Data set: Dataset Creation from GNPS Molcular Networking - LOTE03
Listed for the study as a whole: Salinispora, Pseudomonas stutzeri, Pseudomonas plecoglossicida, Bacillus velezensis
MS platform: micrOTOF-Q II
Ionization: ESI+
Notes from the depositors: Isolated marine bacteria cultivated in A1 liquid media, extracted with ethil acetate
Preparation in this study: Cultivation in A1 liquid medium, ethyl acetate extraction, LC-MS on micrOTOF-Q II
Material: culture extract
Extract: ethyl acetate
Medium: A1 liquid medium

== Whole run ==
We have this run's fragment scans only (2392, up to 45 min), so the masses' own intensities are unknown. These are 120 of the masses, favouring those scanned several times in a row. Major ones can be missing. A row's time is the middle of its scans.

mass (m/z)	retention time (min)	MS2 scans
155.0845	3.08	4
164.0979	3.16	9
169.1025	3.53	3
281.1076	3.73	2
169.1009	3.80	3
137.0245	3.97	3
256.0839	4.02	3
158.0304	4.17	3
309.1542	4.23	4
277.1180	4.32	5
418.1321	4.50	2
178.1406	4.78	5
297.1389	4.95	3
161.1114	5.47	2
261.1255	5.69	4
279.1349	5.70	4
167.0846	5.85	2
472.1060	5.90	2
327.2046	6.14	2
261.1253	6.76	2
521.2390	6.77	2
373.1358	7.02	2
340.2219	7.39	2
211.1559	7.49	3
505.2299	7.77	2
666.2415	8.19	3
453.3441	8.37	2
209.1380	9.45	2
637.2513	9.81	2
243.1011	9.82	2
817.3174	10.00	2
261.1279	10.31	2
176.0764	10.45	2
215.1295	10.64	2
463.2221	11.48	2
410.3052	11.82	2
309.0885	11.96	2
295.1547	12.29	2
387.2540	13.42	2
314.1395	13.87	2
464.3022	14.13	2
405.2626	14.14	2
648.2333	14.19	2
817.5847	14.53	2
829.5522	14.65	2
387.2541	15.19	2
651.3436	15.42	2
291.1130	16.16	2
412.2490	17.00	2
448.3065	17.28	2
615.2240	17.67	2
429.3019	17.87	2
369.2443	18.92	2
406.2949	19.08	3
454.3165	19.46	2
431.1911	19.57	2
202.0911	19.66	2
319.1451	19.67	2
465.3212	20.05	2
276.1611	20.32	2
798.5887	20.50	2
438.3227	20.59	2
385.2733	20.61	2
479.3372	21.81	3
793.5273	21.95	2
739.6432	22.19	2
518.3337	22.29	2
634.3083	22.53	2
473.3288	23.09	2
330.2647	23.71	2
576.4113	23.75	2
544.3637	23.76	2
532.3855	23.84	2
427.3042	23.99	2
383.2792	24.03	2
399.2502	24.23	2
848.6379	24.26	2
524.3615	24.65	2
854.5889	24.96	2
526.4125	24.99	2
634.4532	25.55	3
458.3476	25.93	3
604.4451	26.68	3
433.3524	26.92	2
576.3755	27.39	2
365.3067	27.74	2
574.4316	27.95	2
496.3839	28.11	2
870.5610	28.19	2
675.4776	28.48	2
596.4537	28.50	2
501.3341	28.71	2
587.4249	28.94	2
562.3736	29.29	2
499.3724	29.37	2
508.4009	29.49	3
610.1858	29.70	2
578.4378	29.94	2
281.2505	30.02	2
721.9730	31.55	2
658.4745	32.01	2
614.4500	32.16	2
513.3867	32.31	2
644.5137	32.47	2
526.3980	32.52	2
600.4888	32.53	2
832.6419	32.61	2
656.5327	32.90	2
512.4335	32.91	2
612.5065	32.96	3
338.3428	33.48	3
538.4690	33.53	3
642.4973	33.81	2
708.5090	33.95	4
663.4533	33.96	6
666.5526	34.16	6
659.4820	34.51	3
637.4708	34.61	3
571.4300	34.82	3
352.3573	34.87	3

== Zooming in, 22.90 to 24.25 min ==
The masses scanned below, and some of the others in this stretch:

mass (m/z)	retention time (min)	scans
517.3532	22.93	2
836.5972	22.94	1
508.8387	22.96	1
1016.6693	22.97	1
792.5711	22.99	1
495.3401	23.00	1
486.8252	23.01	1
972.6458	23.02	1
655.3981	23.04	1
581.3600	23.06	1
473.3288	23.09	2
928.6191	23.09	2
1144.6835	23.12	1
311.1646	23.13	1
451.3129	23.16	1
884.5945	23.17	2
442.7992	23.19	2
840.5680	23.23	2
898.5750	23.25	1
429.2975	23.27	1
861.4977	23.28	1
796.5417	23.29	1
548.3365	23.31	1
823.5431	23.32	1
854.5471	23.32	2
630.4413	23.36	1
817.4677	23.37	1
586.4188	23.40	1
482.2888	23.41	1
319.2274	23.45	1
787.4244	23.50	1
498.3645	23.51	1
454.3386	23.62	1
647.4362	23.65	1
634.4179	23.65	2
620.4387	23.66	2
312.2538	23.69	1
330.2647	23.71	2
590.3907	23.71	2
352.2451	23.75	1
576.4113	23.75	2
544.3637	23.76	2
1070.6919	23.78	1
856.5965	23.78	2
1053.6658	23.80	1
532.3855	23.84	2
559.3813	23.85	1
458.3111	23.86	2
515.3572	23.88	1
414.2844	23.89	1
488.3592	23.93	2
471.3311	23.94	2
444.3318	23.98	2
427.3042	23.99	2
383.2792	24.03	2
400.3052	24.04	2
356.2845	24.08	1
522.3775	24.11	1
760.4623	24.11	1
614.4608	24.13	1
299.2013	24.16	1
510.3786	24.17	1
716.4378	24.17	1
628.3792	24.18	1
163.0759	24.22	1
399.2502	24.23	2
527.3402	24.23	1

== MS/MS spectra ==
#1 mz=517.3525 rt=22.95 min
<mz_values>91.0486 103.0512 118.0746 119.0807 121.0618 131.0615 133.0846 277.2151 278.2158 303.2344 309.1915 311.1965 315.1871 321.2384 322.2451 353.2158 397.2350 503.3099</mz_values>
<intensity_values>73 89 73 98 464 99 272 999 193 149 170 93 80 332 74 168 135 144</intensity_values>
By mass alone: 119.0807 C4H11N2O2+.

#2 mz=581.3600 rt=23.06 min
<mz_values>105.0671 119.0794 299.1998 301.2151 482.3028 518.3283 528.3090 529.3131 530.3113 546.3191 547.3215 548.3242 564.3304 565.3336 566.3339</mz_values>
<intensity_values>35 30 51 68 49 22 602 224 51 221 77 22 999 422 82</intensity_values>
Ion formula probably C34H49N2O6+.
Assigned peaks: 299.1998 = C20H27O2+; 301.2151 = C20H29O2+; 528.3090 = C34H42NO4+ (2 H2O + NH3 lost); 546.3191 = C34H44NO5+ (H2O + NH3 lost); 564.3304 = C34H46NO6+ (NH3 lost)

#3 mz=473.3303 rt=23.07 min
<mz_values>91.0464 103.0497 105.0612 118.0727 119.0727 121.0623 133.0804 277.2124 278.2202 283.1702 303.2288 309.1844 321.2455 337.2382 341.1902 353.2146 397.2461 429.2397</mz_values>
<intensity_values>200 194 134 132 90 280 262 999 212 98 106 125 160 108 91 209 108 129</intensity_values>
By mass alone: 103.0497 C3H7N2O2+.

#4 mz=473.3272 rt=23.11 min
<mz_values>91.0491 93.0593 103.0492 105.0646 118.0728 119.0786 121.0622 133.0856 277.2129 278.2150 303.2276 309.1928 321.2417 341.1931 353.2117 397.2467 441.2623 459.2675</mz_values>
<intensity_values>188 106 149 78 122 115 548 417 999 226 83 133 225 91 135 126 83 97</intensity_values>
By mass alone: 103.0492 C3H7N2O2+.

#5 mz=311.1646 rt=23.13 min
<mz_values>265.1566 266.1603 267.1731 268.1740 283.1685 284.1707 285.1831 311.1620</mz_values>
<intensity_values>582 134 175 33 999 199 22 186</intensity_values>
Precursor loses CO to 283.1685, CO2 to 267.1731.

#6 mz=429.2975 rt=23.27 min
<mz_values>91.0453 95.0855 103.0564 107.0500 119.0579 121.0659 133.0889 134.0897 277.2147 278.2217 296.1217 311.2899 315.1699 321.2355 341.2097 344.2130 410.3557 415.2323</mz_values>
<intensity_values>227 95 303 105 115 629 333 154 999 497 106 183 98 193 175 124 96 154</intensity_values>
By mass alone: 121.0659 C8H9O+, 107.0500 C7H7O+, 95.0855 C7H11+.

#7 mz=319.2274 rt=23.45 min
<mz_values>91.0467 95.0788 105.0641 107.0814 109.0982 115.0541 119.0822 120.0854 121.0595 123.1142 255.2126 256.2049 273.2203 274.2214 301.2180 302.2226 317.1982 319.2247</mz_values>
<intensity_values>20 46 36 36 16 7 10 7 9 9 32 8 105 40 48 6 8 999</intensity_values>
Likely formula C20H30O3 ([M+H]+, ion C20H31O3+).

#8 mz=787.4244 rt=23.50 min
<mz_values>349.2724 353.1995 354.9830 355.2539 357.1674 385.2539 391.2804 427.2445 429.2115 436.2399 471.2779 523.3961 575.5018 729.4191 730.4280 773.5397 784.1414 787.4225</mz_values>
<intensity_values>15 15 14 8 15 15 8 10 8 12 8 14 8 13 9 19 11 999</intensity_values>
Ion formula probably C41H64NaO13+.
Assigned peaks: 357.1674 = C19H26NaO5+; 391.2804 = C22H40NaO4+; 787.4225 = precursor

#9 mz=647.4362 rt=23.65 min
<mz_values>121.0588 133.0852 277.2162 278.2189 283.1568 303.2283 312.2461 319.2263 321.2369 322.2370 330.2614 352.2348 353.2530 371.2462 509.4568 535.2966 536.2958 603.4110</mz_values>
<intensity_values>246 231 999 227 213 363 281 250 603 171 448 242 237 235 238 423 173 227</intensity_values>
Unknown.

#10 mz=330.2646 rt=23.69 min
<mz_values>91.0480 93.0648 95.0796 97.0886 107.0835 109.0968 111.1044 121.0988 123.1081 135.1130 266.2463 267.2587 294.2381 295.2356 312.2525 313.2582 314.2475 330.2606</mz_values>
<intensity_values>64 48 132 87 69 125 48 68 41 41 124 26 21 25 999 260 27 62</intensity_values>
Likely formula C18H35NO4 ([M+H]+, ion C18H36NO4+).
Assigned peaks: 266.2463 = C17H32NO+ (CH2O2 + H2O lost); 312.2525 = C18H34NO3+ (H2O lost); 330.2606 = precursor

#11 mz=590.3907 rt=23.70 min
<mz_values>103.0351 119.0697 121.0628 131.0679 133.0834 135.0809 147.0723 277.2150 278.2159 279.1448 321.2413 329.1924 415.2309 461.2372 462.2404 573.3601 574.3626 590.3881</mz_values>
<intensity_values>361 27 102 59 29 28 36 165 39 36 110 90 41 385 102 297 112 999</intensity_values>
Composition C30H56NO10+; not identified further.
Assigned peaks: 119.0697 = C5H11O3+; 135.0809 = C9H11O+; 277.2150 = C18H29O2+; 279.1448 = C12H23O7+; 321.2413 = C20H33O3+; 415.2309 = C21H35O8+ (C9H21NO2 lost); 461.2372 = C22H37O10+ (C8H19N lost); 573.3601 = C30H53O10+ (NH3 lost); 590.3881 = precursor

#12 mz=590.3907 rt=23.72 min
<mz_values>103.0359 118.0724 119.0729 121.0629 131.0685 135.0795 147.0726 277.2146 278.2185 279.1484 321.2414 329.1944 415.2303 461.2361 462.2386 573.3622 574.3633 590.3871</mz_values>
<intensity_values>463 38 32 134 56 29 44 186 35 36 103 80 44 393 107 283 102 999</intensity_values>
Composition C30H56NO10+; not identified further.
Assigned peaks: 135.0795 = C9H11O+; 321.2414 = C20H33O3+; 329.1944 = C17H29O6+; 415.2303 = C21H35O8+ (C9H21NO2 lost); 461.2361 = C22H37O10+ (C8H19N lost); 573.3622 = C30H53O10+ (NH3 lost); 590.3871 = precursor

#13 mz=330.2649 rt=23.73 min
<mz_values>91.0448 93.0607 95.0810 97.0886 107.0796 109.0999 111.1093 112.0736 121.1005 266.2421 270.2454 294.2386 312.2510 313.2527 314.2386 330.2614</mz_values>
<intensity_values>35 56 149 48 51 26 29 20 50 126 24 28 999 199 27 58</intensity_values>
Composition C18H36NO4+; not identified further. This scan alone may not settle the call.

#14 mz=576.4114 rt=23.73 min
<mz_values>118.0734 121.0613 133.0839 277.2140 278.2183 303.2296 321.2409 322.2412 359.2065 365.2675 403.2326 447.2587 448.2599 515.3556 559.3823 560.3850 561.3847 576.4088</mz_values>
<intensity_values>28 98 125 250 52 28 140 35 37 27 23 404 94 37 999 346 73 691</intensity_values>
Ion formula probably C30H58NO9+. The call may need more than this one scan.
Candidates for C30H54O9 [M+NH4]+, with the chance of each: 0.24 Anapoe-X-114, CC(C)(C)CC(C)(C)c1ccc(OCCOCCOCCOCCOCCOCCOCCOCCO)cc1; 0.16 CCCCCCCCc1ccc(OCCOCCOCCOCCOCCOCCOCCOCCO)cc1; 0.60 not listed
Assigned peaks: 447.2587 = C22H39O9+ (C8H19N lost); 559.3823 = C30H55O9+ (NH3 lost); 576.4088 = precursor

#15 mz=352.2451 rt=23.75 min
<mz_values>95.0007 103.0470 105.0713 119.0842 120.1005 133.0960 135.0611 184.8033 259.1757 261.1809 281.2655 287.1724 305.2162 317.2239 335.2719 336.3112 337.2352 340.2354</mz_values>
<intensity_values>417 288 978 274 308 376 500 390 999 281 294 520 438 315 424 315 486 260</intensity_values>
Elutes with scan 10, and the two masses fit one molecule, C18H35NO4, as [M+H]+ there and [M+Na]+ here. Without that clue: Precursor loses C3H9NO2 to 261.1809.

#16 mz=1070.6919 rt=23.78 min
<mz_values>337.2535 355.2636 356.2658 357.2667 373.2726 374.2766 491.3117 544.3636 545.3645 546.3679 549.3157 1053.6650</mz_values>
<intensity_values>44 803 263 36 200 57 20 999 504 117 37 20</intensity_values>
Ion formula probably C64H96NO12+. Another ion of the same compound would help confirm this. Some main peaks are unassigned, so the spectrum may be mixed.

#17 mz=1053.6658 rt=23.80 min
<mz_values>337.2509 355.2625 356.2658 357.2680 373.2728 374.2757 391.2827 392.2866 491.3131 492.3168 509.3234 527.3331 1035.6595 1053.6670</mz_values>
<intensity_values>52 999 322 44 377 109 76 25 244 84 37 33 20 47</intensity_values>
Ion formula probably C64H93O12+. Another ion of the same compound would help confirm this.
Assigned peaks: 337.2509 = C24H33O+; 355.2625 = C24H35O2+; 373.2728 = C24H37O3+; 391.2827 = C24H39O4+; 491.3131 = C32H43O4+; 1053.6670 = precursor

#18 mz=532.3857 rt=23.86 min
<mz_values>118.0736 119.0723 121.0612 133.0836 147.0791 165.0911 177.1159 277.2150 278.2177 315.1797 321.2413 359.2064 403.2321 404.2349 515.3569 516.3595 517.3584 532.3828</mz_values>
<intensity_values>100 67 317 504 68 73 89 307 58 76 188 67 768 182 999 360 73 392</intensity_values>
Likely CC(C)(C)CC(C)(C)c1ccc(OCCOCCOCCOCCOCCOCCOCCO)cc1 (C28H50O8, [M+NH4]+).
Candidates for C28H50O8 [M+NH4]+, with the chance of each: 0.73 CC(C)(C)CC(C)(C)c1ccc(OCCOCCOCCOCCOCCOCCOCCO)cc1; 0.04 CCCCCC(C)(C)c1ccc(OCCOCCOCCOCCOCCOCCOCCO)cc1; 0.23 not listed
Assigned peaks: 165.0911 = C10H13O2+; 277.2150 = C18H29O2+ (piece *CCOCCOc1ccc(C(C)(C)CC(C)(C)C)cc1); 315.1797 = C16H27O6+; 359.2064 = C18H31O7+ (C10H23NO lost); 403.2321 = C20H35O8+ (piece *c1ccc(OCCOCCOCCOCCOCCOCCOCCO)cc1); 515.3569 = C28H51O8+ (NH3 lost); 532.3828 = precursor

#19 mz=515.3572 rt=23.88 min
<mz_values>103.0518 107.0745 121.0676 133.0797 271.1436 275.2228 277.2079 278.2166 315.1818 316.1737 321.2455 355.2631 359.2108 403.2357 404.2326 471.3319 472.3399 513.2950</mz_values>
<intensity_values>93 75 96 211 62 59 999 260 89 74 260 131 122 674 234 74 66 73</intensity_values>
Appears at about the same time as scan 18, and together they fit one molecule, C28H50O8, as [M+NH4]+ there and [M+H]+ here. The ion is then C28H51O8+.

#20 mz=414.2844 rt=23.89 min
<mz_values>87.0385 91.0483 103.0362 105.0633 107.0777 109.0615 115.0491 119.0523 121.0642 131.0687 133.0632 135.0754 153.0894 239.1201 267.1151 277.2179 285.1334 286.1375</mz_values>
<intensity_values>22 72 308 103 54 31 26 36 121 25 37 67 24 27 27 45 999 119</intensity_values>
Ion formula probably C22H40NO6+.
Candidates for C22H36O6 [M+NH4]+, with the chance of each: 0.14 CCCCCC(C)(C)c1ccc(OCCOCCOCCOCC(=O)O)cc1; 0.86 not listed
Assigned peaks: 121.0642 = C8H9O+; 277.2179 = C18H29O2+ (C4H11NO4 lost); 285.1334 = C14H21O6+ (C8H19N lost)

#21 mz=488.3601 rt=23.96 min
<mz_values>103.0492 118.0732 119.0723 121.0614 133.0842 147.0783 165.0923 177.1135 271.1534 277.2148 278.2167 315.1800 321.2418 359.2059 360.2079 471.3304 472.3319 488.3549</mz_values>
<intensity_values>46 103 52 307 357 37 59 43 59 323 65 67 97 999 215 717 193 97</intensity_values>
Tentatively CC(C)(C)CC(C)(C)c1ccc(OCCOCCOCCOCCOCCOCCO)cc1 (C26H46O7, [M+NH4]+). This scan alone may not settle the call.
Candidates for C26H46O7 [M+NH4]+, with the chance of each: 0.68 CC(C)(C)CC(C)(C)c1ccc(OCCOCCOCCOCCOCCOCCO)cc1; 0.32 not listed
Assigned peaks: 165.0923 = C10H13O2+; 271.1534 = C14H23O5+; 315.1800 = C16H27O6+ (C10H23NO lost); 359.2059 = C18H31O7+ (C8H19N lost); 471.3304 = C26H47O7+ (NH3 lost); 488.3549 = precursor

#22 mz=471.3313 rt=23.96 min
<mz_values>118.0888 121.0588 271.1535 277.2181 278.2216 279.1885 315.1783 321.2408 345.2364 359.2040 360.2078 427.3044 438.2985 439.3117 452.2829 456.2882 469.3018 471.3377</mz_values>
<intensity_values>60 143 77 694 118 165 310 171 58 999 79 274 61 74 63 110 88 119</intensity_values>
Comes out with scan 21, and the two masses fit one molecule, C26H46O7, as [M+NH4]+ there and [M+H]+ here. So this ion is probably C26H47O7+.

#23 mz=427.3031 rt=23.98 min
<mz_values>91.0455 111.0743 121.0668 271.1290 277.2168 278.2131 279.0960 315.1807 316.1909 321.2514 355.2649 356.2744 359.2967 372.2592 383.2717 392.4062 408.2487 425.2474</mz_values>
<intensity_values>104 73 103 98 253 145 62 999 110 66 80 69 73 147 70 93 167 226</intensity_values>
No confident match or formula.

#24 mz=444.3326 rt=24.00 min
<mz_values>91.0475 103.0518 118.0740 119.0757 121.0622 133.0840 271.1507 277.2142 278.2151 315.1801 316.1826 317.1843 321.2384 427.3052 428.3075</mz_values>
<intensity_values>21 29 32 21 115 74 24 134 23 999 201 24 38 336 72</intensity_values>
Likely CC(C)(C)CC(C)(C)c1ccc(OCCOCCOCCOCCOCCO)cc1 (C24H42O6, [M+NH4]+).
Candidates for C24H42O6 [M+NH4]+, with the chance of each: 0.74 CC(C)(C)CC(C)(C)c1ccc(OCCOCCOCCOCCOCCO)cc1; 0.26 not listed
Assigned peaks: 315.1801 = C16H27O6+ (piece *c1ccc(OCCOCCOCCOCCOCCO)cc1); 427.3052 = C24H43O6+ (NH3 lost)

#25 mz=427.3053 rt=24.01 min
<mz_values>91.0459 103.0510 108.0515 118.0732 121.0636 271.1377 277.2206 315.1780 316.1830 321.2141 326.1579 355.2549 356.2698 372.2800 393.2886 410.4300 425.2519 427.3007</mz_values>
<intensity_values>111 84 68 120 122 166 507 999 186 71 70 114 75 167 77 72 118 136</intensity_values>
Elutes with scan 24, and the two masses fit one molecule, C24H42O6, as [M+NH4]+ there and [M+H]+ here. That would make the ion C24H43O6+.

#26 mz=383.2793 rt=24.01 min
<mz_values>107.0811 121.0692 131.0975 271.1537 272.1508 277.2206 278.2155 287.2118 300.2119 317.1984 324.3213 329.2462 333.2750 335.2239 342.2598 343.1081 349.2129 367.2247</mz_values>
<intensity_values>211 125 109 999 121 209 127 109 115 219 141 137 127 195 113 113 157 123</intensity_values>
Ion formula probably C22H39O5+. Some main peaks are unassigned, so the spectrum may be mixed.

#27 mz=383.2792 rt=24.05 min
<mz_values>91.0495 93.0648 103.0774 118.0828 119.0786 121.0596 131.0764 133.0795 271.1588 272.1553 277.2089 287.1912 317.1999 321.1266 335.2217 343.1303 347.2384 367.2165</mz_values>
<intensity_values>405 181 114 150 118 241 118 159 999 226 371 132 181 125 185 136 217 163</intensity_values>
Ion formula probably C22H39O5+. Some main peaks are unassigned, so the spectrum may be mixed.

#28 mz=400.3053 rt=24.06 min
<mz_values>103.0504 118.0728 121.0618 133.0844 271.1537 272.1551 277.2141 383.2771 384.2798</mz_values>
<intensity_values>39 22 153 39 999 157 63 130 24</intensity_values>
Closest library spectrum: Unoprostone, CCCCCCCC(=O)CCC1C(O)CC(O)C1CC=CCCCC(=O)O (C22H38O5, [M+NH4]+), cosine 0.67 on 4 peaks; too weak to name it. Precursor loses NH3 to 383.2771.

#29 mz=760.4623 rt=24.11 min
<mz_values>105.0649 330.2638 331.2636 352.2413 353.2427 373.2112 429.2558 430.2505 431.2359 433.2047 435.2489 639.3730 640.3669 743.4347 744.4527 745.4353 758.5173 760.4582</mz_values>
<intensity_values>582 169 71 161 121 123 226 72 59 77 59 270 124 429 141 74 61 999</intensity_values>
Precursor loses NH3 to 743.4347. By mass alone: 105.0649 C3H9N2O2+.

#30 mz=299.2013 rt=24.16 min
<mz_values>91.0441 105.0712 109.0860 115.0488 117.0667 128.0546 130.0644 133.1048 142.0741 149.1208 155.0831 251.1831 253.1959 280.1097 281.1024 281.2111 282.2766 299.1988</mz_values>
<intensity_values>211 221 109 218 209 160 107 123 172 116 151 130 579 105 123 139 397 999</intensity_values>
Ion formula probably C20H27O2+. Some main peaks are unassigned, so the spectrum may be mixed.

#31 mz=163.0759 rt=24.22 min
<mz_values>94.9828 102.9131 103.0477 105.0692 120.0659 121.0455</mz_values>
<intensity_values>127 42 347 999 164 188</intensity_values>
Likely formula C10H10O2 ([M+H]+, ion C10H11O2+).
Candidates for C10H10O2 [M+H]+, with the chance of each: 0.37 Safrole, C=CCc1ccc2c(c1)OCO2; 0.05 Isosafrole, CC=Cc1ccc2c(c1)OCO2; 0.03 7,8-dihydro-6H-cyclopenta[g][1,3]benzodioxole, c1cc2c(c3c1CCC3)OCO2; 0.55 not listed
Assigned peaks: 105.0692 = C8H9+ (C2H2O2 lost)

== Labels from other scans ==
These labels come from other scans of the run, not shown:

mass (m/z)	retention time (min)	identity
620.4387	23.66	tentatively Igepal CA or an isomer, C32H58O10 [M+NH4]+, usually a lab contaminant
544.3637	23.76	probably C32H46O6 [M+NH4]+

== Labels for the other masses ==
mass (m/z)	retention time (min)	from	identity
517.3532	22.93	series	likely a PEG-type polymer or detergent, one of a series 44.026 Da apart in neutral mass
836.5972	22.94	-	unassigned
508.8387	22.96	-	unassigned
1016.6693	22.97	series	likely a PEG-type polymer or detergent, one of a series 44.026 Da apart in neutral mass
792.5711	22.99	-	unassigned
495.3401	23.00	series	likely a PEG-type polymer or detergent, one of a series 44.026 Da apart in neutral mass
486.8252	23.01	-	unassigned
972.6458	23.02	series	likely a PEG-type polymer or detergent, one of a series 44.026 Da apart in neutral mass
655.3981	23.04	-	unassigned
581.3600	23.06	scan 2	tentatively C34H49N2O6+
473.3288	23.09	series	likely a PEG-type polymer or detergent, one of a series 44.026 Da apart in neutral mass
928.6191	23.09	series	likely a PEG-type polymer or detergent, one of a series 44.026 Da apart in neutral mass
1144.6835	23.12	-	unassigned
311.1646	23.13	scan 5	unassigned
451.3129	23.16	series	likely a PEG-type polymer or detergent, one of a series 44.026 Da apart in neutral mass
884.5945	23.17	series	likely a PEG-type polymer or detergent, one of a series 44.026 Da apart in neutral mass
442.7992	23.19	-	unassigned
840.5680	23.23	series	likely a PEG-type polymer or detergent, one of a series 44.026 Da apart in neutral mass
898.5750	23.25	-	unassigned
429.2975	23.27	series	likely a PEG-type polymer or detergent, one of a series 44.026 Da apart in neutral mass
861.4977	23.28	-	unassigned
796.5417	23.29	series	likely a PEG-type polymer or detergent, one of a series 44.026 Da apart in neutral mass
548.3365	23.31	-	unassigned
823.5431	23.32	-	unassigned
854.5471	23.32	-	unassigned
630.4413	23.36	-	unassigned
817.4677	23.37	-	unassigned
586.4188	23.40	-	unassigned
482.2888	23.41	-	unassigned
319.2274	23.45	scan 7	probably C20H30O3 [M+H]+
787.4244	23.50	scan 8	tentatively C41H64NaO13+
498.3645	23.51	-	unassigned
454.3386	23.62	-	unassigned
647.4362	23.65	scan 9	unassigned
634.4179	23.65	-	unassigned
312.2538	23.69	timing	probably [M+H-H2O]+ of the molecule that gives 330.2647 (C18H35NO4)
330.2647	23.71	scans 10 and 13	probably C18H35NO4 [M+H]+
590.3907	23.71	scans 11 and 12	C30H56NO10+
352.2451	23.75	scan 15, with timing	probably [M+Na]+ of the molecule that gives 330.2647 (C18H35NO4)
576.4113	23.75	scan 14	tentatively C30H58NO9+, in a PEG-type series, so probably a contaminant
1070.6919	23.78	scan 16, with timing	probably [2M+NH4]+ of the molecule that gives 544.3637 (C32H46O6)
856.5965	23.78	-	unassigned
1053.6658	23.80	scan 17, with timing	probably [2M+H]+ of the molecule that gives 544.3637 (C32H46O6)
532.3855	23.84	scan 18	likely CC(C)(C)CC(C)(C)c1ccc(OCCOCCOCCOCCOCCOCCOCCO)cc1, C28H50O8 [M+NH4]+, usually a lab contaminant
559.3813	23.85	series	likely a PEG-type polymer or detergent, one of a series 44.026 Da apart in neutral mass
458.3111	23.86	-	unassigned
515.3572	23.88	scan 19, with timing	probably [M+H]+ of the molecule that gives 532.3855 (C28H50O8), usually a lab contaminant
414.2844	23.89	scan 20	tentatively C22H40NO6+
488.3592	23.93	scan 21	tentatively CC(C)(C)CC(C)(C)c1ccc(OCCOCCOCCOCCOCCOCCO)cc1, C26H46O7 [M+NH4]+, usually a lab contaminant
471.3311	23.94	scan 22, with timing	probably [M+H]+ of the molecule that gives 488.3592 (C26H46O7), usually a lab contaminant
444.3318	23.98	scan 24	likely CC(C)(C)CC(C)(C)c1ccc(OCCOCCOCCOCCOCCO)cc1, C24H42O6 [M+NH4]+, usually a lab contaminant
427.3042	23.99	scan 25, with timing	probably [M+H]+ of the molecule that gives 444.3318 (likely CC(C)(C)CC(C)(C)c1ccc(OCCOCCOCCOCCOCCO)cc1), usually a lab contaminant
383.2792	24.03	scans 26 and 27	tentatively C22H39O5+ (the spectrum may be mixed), in a PEG-type series, so probably a contaminant
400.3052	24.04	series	likely a PEG-type polymer or detergent, one of a series 44.026 Da apart in neutral mass
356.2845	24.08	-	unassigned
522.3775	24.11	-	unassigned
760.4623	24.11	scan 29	unassigned
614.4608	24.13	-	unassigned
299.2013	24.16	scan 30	tentatively C20H27O2+ (the spectrum may be mixed)
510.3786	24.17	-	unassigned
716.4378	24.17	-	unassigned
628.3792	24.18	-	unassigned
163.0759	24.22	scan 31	probably C10H10O2 [M+H]+
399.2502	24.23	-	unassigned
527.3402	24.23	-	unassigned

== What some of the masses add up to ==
- At 23.71 min, 3 masses probably come from one molecule, C18H35NO4: 330.2647 [M+H]+, 352.2451 [M+Na]+ and 312.2538 [M+H-H2O]+.
- At 23.76 min, 3 masses probably come from one molecule, C32H46O6: 544.3637 [M+NH4]+, 1053.6658 [2M+H]+ and 1070.6919 [2M+NH4]+.
- At 23.84 min, 2 masses probably come from one molecule, likely CC(C)(C)CC(C)(C)c1ccc(OCCOCCOCCOCCOCCOCCOCCO)cc1 (C28H50O8), usually a lab contaminant: 532.3855 [M+NH4]+ and 515.3572 [M+H]+.
- At 23.93 min, 2 masses probably come from one molecule, tentatively CC(C)(C)CC(C)(C)c1ccc(OCCOCCOCCOCCOCCOCCO)cc1 (C26H46O7), usually a lab contaminant: 488.3592 [M+NH4]+ and 471.3311 [M+H]+.
- At 23.98 min, 2 masses probably come from one molecule, likely CC(C)(C)CC(C)(C)c1ccc(OCCOCCOCCOCCOCCO)cc1 (C24H42O6), usually a lab contaminant: 444.3318 [M+NH4]+ and 427.3042 [M+H]+.